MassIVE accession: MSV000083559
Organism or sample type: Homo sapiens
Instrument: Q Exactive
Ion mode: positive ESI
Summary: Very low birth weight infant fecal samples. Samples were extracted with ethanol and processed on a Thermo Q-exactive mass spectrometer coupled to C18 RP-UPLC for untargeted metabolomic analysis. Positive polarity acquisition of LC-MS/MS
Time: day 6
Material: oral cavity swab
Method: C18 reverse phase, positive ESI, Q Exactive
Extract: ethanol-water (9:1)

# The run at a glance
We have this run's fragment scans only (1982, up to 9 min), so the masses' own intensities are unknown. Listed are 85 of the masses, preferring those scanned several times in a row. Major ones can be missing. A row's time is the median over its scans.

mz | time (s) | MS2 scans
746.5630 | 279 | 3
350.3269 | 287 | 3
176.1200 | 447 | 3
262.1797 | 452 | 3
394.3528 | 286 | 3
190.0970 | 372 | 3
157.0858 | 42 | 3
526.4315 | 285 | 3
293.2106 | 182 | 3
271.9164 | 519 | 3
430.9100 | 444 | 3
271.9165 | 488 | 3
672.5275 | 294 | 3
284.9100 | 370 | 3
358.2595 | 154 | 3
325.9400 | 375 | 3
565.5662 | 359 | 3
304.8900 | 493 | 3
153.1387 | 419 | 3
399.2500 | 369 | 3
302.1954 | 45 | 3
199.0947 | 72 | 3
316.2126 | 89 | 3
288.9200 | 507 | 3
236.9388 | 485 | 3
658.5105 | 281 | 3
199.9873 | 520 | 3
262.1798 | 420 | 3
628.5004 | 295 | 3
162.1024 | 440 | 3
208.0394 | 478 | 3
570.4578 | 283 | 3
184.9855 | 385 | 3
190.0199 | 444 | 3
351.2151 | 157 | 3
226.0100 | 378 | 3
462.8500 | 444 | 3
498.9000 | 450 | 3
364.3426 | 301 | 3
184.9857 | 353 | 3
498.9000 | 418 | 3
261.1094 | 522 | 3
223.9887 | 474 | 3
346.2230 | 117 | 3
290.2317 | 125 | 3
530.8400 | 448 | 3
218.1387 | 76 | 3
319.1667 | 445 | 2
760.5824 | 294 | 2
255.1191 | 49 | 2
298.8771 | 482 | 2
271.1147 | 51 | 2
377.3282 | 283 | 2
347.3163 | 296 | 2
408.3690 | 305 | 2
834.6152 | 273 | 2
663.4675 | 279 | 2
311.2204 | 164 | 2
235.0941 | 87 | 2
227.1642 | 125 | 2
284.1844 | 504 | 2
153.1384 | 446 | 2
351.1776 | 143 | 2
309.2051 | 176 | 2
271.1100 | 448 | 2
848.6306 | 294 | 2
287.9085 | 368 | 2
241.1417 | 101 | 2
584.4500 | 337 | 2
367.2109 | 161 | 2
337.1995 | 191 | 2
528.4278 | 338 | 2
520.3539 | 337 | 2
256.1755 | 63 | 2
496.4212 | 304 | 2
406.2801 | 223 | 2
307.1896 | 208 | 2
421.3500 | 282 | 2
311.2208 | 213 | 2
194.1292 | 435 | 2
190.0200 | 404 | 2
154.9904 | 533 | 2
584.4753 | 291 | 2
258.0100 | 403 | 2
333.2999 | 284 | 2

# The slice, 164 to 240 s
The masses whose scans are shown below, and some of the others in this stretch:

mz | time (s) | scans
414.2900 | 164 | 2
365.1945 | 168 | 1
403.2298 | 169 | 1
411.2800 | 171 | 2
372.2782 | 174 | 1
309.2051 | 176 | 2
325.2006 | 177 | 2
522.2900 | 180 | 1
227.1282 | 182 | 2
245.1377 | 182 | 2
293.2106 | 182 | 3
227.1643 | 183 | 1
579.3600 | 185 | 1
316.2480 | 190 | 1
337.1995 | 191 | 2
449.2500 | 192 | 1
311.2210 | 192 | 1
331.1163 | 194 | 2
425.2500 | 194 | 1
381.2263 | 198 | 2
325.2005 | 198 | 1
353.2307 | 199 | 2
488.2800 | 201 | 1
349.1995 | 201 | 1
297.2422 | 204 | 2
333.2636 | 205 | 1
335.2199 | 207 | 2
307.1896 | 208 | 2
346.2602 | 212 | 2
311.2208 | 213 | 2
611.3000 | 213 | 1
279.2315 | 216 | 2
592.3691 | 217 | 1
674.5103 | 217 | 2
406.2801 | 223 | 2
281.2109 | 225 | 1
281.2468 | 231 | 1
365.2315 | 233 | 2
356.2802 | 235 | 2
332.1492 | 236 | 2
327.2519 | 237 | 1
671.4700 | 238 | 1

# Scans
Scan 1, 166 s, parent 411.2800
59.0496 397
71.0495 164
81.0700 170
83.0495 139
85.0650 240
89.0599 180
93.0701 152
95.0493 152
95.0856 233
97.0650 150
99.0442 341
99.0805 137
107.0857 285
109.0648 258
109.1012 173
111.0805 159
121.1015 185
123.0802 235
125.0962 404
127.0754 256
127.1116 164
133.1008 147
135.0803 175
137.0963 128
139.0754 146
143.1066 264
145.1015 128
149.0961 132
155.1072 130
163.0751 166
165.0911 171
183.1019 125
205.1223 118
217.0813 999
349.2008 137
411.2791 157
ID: By mass alone: 155.1072 C9H15O2+, 145.1015 C11H13+, 133.1008 C10H13+, 121.1015 C9H13+, 109.1012 C8H13+, 107.0857 C8H11+, 95.0856 C7H11+, 93.0701 C7H9+, 89.0599 C4H9O2+, 83.0495 C5H7O+, 81.0700 C6H9+, 71.0495 C4H7O+, 59.0496 C3H7O+.

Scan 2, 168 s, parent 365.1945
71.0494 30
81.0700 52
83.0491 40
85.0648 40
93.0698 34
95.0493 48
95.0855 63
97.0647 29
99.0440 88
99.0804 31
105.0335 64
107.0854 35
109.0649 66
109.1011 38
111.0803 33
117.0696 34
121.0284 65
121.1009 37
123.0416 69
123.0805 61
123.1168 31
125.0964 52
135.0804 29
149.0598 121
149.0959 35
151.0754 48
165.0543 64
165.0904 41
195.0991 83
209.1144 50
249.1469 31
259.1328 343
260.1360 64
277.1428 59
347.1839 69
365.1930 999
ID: Neutral losses: H2O to 347.1839. By mass alone: 123.1168 C9H15+, 121.1009 C9H13+, 117.0696 C9H9+, 109.1011 C8H13+, 107.0854 C8H11+, 95.0855 C7H11+, 93.0698 C7H9+, 81.0700 C6H9+, 71.0494 C4H7O+.

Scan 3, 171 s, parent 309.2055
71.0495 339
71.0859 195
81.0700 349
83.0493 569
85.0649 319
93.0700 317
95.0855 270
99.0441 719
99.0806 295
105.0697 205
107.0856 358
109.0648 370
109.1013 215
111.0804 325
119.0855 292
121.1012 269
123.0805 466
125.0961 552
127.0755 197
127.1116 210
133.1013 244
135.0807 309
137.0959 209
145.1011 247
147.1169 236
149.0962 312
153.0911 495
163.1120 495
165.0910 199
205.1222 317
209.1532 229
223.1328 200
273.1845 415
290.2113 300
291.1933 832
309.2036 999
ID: Neutral losses: 2 H2O to 273.1845. By mass alone: 147.1169 C11H15+, 145.1011 C11H13+, 133.1013 C10H13+, 121.1012 C9H13+, 119.0855 C9H11+, 109.1013 C8H13+, 107.0856 C8H11+, 105.0697 C8H9+, 95.0855 C7H11+, 93.0700 C7H9+, 81.0700 C6H9+, 71.0859 C5H11+, 71.0495 C4H7O+.

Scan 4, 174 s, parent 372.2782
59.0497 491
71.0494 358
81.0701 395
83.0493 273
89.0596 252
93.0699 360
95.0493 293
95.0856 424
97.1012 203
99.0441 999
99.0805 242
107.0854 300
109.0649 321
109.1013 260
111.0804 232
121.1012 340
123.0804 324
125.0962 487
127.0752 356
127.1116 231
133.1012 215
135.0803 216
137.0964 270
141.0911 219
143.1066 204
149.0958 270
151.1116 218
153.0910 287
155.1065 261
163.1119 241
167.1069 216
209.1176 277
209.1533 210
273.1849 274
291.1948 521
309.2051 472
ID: By mass alone: 133.1012 C10H13+, 121.1012 C9H13+, 109.1013 C8H13+, 107.0854 C8H11+, 97.1012 C7H13+, 95.0856 C7H11+, 93.0699 C7H9+, 89.0596 C4H9O2+, 81.0701 C6H9+, 71.0494 C4H7O+, 59.0497 C3H7O+.

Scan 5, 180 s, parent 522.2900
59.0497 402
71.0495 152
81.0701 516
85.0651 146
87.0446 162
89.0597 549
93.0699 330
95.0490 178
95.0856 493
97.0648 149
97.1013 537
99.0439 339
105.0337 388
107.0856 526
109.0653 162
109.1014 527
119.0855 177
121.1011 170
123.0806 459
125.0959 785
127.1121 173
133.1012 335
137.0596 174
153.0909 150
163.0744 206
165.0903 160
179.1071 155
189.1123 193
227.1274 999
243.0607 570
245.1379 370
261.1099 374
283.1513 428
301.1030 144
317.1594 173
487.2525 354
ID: Best ion formula, uncertain: C24H44NO11+.
Peak assignments:
- 487.2525 C24H39O10+
- 317.1594 C15H25O7+
- 245.1379 C12H21O5+
- 227.1274 C12H19O4+
- 189.1123 C9H17O4+
- 179.1071 C11H15O2+
- 165.0903 C10H13O2+
- 163.0744 C10H11O2+
- 153.0909 C9H13O2+
- 137.0596 C8H9O2+
- 133.1012 C10H13+
- 127.1121 C8H15O+
- 125.0959 C8H13O+
- 123.0806 C8H11O+
- 121.1011 C9H13+
- 119.0855 C9H11+
- 109.1014 C8H13+
- 109.0653 C7H9O+
- 107.0856 C8H11+
- 105.0337 C7H5O+
- 99.0439 C5H7O2+
- 97.1013 C7H13+
- 97.0648 C6H9O+
- 95.0856 C7H11+
- 95.0490 C6H7O+
- 93.0699 C7H9+
- 89.0597 C4H9O2+
- 87.0446 C4H7O2+
- 85.0651 C5H9O+
- 81.0701 C6H9+
- 71.0495 C4H7O+
- 59.0497 C3H7O+

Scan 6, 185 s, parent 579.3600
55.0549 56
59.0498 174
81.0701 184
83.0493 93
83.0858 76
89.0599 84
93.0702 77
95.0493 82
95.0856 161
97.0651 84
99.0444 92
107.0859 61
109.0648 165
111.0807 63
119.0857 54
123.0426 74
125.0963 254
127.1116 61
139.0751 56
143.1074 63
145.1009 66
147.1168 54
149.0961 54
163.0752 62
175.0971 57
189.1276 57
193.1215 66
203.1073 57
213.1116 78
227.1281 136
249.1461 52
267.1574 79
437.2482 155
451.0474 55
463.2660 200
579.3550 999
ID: By mass alone: 147.1168 C11H15+, 145.1009 C11H13+, 143.1074 C8H15O2+, 119.0857 C9H11+, 107.0859 C8H11+, 99.0444 C5H7O2+, 95.0856 C7H11+, 93.0702 C7H9+, 89.0599 C4H9O2+, 83.0858 C6H11+, 81.0701 C6H9+, 59.0498 C3H7O+, 55.0549 C4H7+.

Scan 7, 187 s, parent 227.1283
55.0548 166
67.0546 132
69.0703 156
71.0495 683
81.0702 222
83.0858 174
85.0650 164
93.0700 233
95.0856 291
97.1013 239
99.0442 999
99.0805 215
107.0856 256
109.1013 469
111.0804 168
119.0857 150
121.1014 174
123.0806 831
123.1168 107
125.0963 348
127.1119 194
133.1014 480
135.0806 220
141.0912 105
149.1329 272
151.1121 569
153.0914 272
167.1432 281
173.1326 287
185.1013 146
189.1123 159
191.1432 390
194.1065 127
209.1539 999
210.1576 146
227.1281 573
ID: Composition C12H19O4+; not identified further. Possibly formed in the source. Confidence 0.98.
Peak assignments:
- 227.1281 C12H19O4+ precursor
- 189.1123 C9H17O4+
- 153.0914 C9H13O2+
- 151.1121 C10H15O+
- 149.1329 C11H17+
- 141.0912 C8H13O2+
- 135.0806 C9H11O+
- 133.1014 C10H13+
- 127.1119 C8H15O+
- 125.0963 C8H13O+
- 123.1168 C9H15+
- 123.0806 C8H11O+
- 121.1014 C9H13+
- 119.0857 C9H11+
- 111.0804 C7H11O+
- 109.1013 C8H13+
- 107.0856 C8H11+
- 99.0805 C6H11O+
- 99.0442 C5H7O2+
- 97.1013 C7H13+
- 95.0856 C7H11+
- 93.0700 C7H9+
- 85.0650 C5H9O+
- 83.0858 C6H11+
- 81.0702 C6H9+
- 71.0495 C4H7O+
- 69.0703 C5H9+
- 67.0546 C5H7+
- 55.0548 C4H7+

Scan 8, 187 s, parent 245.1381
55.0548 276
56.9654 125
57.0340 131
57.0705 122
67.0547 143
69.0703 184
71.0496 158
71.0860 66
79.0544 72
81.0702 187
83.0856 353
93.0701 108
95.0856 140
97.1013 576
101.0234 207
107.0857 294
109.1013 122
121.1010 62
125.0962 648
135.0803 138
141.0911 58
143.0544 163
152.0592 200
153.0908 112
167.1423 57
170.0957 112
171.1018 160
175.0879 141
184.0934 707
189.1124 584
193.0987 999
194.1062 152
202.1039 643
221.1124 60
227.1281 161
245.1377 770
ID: Composition C12H21O5+; not identified further. This scan alone may not settle the call. Confidence 0.95.
Peak assignments:
- 245.1377 C12H21O5+ precursor
- 227.1281 C12H19O4+
- 189.1124 C9H17O4+
- 171.1018 C9H15O3+
- 167.1423 C11H19O+
- 153.0908 C9H13O2+
- 141.0911 C8H13O2+
- 135.0803 C9H11O+
- 125.0962 C8H13O+
- 121.1010 C9H13+
- 109.1013 C8H13+
- 107.0857 C8H11+
- 101.0234 C4H5O3+
- 97.1013 C7H13+
- 95.0856 C7H11+
- 93.0701 C7H9+
- 83.0856 C6H11+
- 81.0702 C6H9+
- 79.0544 C6H7+
- 71.0860 C5H11+
- 71.0496 C4H7O+
- 69.0703 C5H9+
- 67.0547 C5H7+
- 57.0705 C4H9+
- 57.0340 C3H5O+
- 55.0548 C4H7+

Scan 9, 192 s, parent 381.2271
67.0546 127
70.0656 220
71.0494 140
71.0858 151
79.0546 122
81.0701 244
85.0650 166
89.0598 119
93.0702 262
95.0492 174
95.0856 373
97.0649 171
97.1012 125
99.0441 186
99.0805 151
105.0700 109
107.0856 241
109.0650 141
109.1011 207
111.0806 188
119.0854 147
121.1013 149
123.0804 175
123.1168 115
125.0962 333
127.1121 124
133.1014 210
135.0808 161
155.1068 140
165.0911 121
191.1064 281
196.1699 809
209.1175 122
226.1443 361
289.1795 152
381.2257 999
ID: By mass alone: 135.0808 C9H11O+, 133.1014 C10H13+, 127.1121 C8H15O+, 123.1168 C9H15+, 121.1013 C9H13+, 119.0854 C9H11+, 109.1011 C8H13+, 107.0856 C8H11+, 105.0700 C8H9+, 97.1012 C7H13+, 95.0856 C7H11+, 93.0702 C7H9+, 89.0598 C4H9O2+, 81.0701 C6H9+, 79.0546 C6H7+, 71.0858 C5H11+, 71.0494 C4H7O+, 70.0656 C4H8N+, 67.0546 C5H7+.

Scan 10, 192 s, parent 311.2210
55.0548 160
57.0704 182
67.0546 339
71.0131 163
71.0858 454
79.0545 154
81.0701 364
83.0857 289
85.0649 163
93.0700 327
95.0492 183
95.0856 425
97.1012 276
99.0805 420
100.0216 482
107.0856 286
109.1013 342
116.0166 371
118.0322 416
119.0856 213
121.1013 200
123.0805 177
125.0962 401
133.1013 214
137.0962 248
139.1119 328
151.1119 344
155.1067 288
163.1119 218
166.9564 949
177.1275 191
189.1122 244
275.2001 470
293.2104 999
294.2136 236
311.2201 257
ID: Best ion formula, uncertain: C18H31O4+. Confidence 0.59.
Peak assignments:
- 311.2201 C18H31O4+ precursor
- 293.2104 C18H29O3+
- 275.2001 C18H27O2+
- 189.1122 C9H17O4+
- 177.1275 C12H17O+
- 163.1119 C11H15O+
- 155.1067 C9H15O2+
- 151.1119 C10H15O+
- 139.1119 C9H15O+
- 137.0962 C9H13O+
- 133.1013 C10H13+
- 125.0962 C8H13O+
- 123.0805 C8H11O+
- 121.1013 C9H13+
- 119.0856 C9H11+
- 109.1013 C8H13+
- 107.0856 C8H11+
- 99.0805 C6H11O+
- 97.1012 C7H13+
- 95.0856 C7H11+
- 95.0492 C6H7O+
- 93.0700 C7H9+
- 85.0649 C5H9O+
- 83.0857 C6H11+
- 81.0701 C6H9+
- 79.0545 C6H7+
- 71.0858 C5H11+
- 71.0131 C3H3O2+
- 67.0546 C5H7+
- 57.0704 C4H9+
- 55.0548 C4H7+

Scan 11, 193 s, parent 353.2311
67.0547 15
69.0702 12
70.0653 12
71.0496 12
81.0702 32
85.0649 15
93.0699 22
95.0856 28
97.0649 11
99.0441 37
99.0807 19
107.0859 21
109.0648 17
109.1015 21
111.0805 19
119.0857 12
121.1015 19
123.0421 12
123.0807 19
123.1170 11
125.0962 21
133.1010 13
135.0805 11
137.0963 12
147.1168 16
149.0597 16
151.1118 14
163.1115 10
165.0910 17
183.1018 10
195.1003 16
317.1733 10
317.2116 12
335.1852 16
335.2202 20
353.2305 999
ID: Neutral losses: H2O to 335.2202, 2 H2O to 317.2116. By mass alone: 147.1168 C11H15+, 133.1010 C10H13+, 123.1170 C9H15+, 121.1015 C9H13+, 119.0857 C9H11+, 109.1015 C8H13+, 107.0859 C8H11+, 95.0856 C7H11+, 93.0699 C7H9+, 81.0702 C6H9+, 71.0496 C4H7O+, 70.0653 C4H8N+, 69.0702 C5H9+, 67.0547 C5H7+.

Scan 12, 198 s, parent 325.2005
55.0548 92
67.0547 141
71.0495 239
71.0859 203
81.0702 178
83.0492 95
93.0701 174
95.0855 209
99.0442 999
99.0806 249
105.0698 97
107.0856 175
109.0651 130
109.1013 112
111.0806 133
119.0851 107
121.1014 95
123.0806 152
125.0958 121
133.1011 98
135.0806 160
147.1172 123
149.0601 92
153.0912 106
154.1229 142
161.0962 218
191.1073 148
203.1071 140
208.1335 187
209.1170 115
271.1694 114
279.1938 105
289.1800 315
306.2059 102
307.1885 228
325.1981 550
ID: Neutral losses: 2 H2O to 289.1800, 3 H2O to 271.1694. By mass alone: 147.1172 C11H15+, 133.1011 C10H13+, 121.1014 C9H13+, 119.0851 C9H11+, 109.1013 C8H13+, 107.0856 C8H11+, 105.0698 C8H9+, 95.0855 C7H11+, 93.0701 C7H9+, 81.0702 C6H9+, 71.0859 C5H11+, 71.0495 C4H7O+, 67.0547 C5H7+, 55.0548 C4H7+.

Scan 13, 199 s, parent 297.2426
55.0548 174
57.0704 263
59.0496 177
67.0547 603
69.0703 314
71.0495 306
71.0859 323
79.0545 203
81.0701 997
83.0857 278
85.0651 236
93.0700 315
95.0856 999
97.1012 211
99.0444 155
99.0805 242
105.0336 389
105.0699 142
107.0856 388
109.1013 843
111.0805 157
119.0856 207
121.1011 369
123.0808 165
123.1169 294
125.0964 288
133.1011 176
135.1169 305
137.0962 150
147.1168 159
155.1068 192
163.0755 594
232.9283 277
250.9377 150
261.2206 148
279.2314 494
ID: A weak lead: FA 18:1;O2, C18H34O4, [M+H-H2O]+. Confidence 0.53.
Peak assignments:
- 279.2314 C18H31O2+
- 261.2206 C18H29O+
- 155.1068 C9H15O2+
- 147.1168 C11H15+
- 137.0962 C9H13O+
- 135.1169 C10H15+
- 133.1011 C10H13+
- 125.0964 C8H13O+
- 123.1169 C9H15+
- 123.0808 C8H11O+
- 121.1011 C9H13+
- 119.0856 C9H11+
- 111.0805 C7H11O+
- 109.1013 C8H13+
- 107.0856 C8H11+
- 105.0699 C8H9+
- 105.0336 C7H5O+
- 99.0805 C6H11O+
- 99.0444 C5H7O2+
- 97.1012 C7H13+
- 95.0856 C7H11+
- 93.0700 C7H9+
- 85.0651 C5H9O+
- 83.0857 C6H11+
- 81.0701 C6H9+
- 79.0545 C6H7+
- 71.0859 C5H11+
- 71.0495 C4H7O+
- 69.0703 C5H9+
- 67.0547 C5H7+
- 59.0496 C3H7O+
- 57.0704 C4H9+
- 55.0548 C4H7+

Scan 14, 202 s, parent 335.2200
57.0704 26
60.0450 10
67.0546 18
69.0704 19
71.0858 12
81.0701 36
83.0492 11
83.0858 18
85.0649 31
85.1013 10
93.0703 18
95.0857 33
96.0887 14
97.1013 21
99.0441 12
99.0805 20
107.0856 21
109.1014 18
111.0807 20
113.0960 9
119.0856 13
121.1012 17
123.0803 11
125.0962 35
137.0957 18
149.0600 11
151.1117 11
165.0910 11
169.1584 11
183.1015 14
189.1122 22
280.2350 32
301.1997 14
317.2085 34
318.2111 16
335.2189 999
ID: Best ion formula, uncertain: C18H32NaO4+. Confidence 0.78.
Peak assignments:
- 335.2189 C18H32NaO4+ precursor
- 317.2085 C18H30NaO3+
- 189.1122 C9H17O4+
- 183.1015 C10H15O3+
- 169.1584 C11H21O+
- 165.0910 C10H13O2+
- 151.1117 C10H15O+
- 149.0600 C9H9O2+
- 137.0957 C9H13O+
- 125.0962 C8H13O+
- 123.0803 C8H11O+
- 121.1012 C9H13+
- 119.0856 C9H11+
- 113.0960 C7H13O+
- 111.0807 C7H11O+
- 109.1014 C8H13+
- 107.0856 C8H11+
- 99.0805 C6H11O+
- 99.0441 C5H7O2+
- 97.1013 C7H13+
- 95.0857 C7H11+
- 93.0703 C7H9+
- 85.1013 C6H13+
- 85.0649 C5H9O+
- 83.0858 C6H11+
- 83.0492 C5H7O+
- 81.0701 C6H9+
- 71.0858 C5H11+
- 69.0704 C5H9+
- 67.0546 C5H7+
- 57.0704 C4H9+

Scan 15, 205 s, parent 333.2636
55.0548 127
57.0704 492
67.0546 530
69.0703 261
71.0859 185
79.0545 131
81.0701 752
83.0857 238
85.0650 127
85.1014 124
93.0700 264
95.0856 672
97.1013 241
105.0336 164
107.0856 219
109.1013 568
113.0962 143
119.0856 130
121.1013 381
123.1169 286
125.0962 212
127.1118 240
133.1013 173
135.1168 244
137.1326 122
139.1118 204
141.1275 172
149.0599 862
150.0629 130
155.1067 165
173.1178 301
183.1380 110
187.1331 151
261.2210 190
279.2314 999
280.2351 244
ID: Tentatively 9,10,11-trihydroxyoctadecanoic acid, CCCCCCCC(O)C(O)C(O)CCCCCCCC(=O)O or a related isomer (C18H36O5, [M+H]+). Confidence 0.68.
Peak assignments:
- 279.2314 C18H31O2+
- 261.2210 C18H29O+
- 187.1331 C10H19O3+
- 183.1380 C11H19O2+
- 173.1178 C9H17O3+
- 155.1067 C9H15O2+
- 141.1275 C9H17O+
- 139.1118 C9H15O+
- 137.1326 C10H17+
- 135.1168 C10H15+
- 133.1013 C10H13+
- 127.1118 C8H15O+
- 125.0962 C8H13O+
- 123.1169 C9H15+
- 121.1013 C9H13+
- 119.0856 C9H11+
- 113.0962 C7H13O+
- 109.1013 C8H13+
- 107.0856 C8H11+
- 105.0336 C7H5O+
- 97.1013 C7H13+
- 95.0856 C7H11+
- 93.0700 C7H9+
- 85.1014 C6H13+
- 85.0650 C5H9O+
- 83.0857 C6H11+
- 81.0701 C6H9+
- 79.0545 C6H7+
- 71.0859 C5H11+
- 69.0703 C5H9+
- 67.0546 C5H7+
- 57.0704 C4H9+
- 55.0548 C4H7+
Candidates for C18H36O5 [M+H]+, with the chance of each:
- 9,10,11-trihydroxyoctadecanoic acid, CCCCCCCC(O)C(O)C(O)CCCCCCCC(=O)O 12%
- Isophloionolic acid, O=C(O)CCCCCCCC(O)C(O)CCCCCCCCO 5%
- 9,10,12-trihydroxyoctadecanoic acid, CCCCCCC(O)CC(O)C(O)CCCCCCCC(=O)O 3%
- other 80%

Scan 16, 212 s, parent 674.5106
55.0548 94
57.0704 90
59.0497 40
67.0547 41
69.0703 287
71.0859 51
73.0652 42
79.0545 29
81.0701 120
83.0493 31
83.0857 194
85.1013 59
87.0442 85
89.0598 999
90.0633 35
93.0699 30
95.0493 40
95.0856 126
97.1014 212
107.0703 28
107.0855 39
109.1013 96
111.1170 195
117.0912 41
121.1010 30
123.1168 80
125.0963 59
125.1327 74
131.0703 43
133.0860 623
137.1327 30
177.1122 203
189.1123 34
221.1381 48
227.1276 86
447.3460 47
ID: Tentatively CCCCCCCCCCCOCCOCCOCCOCCOCCOCCOCCOCCOCCOCCOCCO or a related isomer (C33H68O12, [M+NH4]+). Confidence 0.52.
Peak assignments:
- 227.1276 C12H19O4+
- 221.1381 C10H21O5+
- 177.1122 C8H17O4+
- 133.0860 C6H13O3+
- 131.0703 C6H11O3+
- 125.1327 C9H17+
- 125.0963 C8H13O+
- 123.1168 C9H15+
- 117.0912 C6H13O2+
- 111.1170 C8H15+
- 109.1013 C8H13+
- 97.1014 C7H13+
- 95.0856 C7H11+
- 89.0598 C4H9O2+
- 87.0442 C4H7O2+
- 85.1013 C6H13+
- 83.0857 C6H11+
- 81.0701 C6H9+
- 73.0652 C4H9O+
- 71.0859 C5H11+
- 69.0703 C5H9+
- 67.0547 C5H7+
- 59.0497 C3H7O+
- 57.0704 C4H9+
- 55.0548 C4H7+

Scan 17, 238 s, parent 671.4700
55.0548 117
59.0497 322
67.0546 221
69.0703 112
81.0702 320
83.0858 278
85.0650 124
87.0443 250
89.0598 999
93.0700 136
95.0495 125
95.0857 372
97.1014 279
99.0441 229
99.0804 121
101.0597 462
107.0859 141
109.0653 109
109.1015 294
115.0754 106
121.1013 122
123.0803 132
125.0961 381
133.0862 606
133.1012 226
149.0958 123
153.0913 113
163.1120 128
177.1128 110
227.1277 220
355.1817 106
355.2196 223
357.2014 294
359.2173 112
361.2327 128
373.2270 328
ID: By mass alone: 133.1012 C10H13+, 121.1013 C9H13+, 109.1015 C8H13+, 109.0653 C7H9O+, 107.0859 C8H11+, 97.1014 C7H13+, 95.0857 C7H11+, 95.0495 C6H7O+, 93.0700 C7H9+, 89.0598 C4H9O2+, 87.0443 C4H7O2+, 83.0858 C6H11+, 81.0702 C6H9+, 69.0703 C5H9+, 67.0546 C5H7+, 59.0497 C3H7O+, 55.0548 C4H7+.

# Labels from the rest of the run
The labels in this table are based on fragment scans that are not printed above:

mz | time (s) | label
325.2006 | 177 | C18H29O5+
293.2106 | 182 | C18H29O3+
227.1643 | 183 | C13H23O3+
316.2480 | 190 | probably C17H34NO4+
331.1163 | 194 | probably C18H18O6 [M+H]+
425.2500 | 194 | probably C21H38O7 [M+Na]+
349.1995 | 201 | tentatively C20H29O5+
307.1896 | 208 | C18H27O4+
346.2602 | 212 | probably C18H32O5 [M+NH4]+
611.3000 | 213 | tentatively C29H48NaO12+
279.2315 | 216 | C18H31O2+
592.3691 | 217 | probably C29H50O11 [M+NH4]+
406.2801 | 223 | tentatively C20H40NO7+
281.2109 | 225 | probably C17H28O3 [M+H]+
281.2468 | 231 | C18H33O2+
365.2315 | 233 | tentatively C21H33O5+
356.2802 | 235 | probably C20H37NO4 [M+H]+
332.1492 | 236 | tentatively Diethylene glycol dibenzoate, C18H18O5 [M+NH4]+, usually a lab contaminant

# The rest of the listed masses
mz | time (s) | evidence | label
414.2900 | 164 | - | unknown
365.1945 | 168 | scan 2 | unknown
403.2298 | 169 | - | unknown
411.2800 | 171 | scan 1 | unknown
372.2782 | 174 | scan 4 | unknown
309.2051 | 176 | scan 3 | unknown
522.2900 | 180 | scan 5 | tentatively C24H44NO11+
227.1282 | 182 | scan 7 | C12H19O4+
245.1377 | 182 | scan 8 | probably C12H21O5+
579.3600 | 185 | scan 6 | unknown
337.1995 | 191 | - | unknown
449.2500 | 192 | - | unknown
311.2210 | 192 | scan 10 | tentatively C18H31O4+
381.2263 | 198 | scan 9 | unknown
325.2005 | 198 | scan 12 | unknown
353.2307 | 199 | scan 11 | unknown
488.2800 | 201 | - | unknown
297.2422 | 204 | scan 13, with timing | tentatively FA 18:1;O2, C18H34O4 [M+H-H2O]+, though it may just be [M+H-2H2O]+ of the molecule that gives 333.2636 (tentatively 9,10,11-trihydroxyoctadecanoic acid or an isomer)
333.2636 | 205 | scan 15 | tentatively 9,10,11-trihydroxyoctadecanoic acid or an isomer, C18H36O5 [M+H]+
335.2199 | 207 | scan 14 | tentatively C18H32NaO4+
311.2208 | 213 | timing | probably [M+H-H2O]+ of the molecule that gives 346.2602 (C18H32O5)
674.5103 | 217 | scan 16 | tentatively CCCCCCCCCCCOCCOCCOCCOCCOCCOCCOCCOCCOCCOCCOCCO or an isomer, C33H68O12 [M+NH4]+, usually a lab contaminant
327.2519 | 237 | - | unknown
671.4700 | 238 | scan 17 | unknown

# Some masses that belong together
- At 212 s, 2 masses probably come from one molecule, C18H32O5: 346.2602 [M+NH4]+ and 311.2208 [M+H-H2O]+.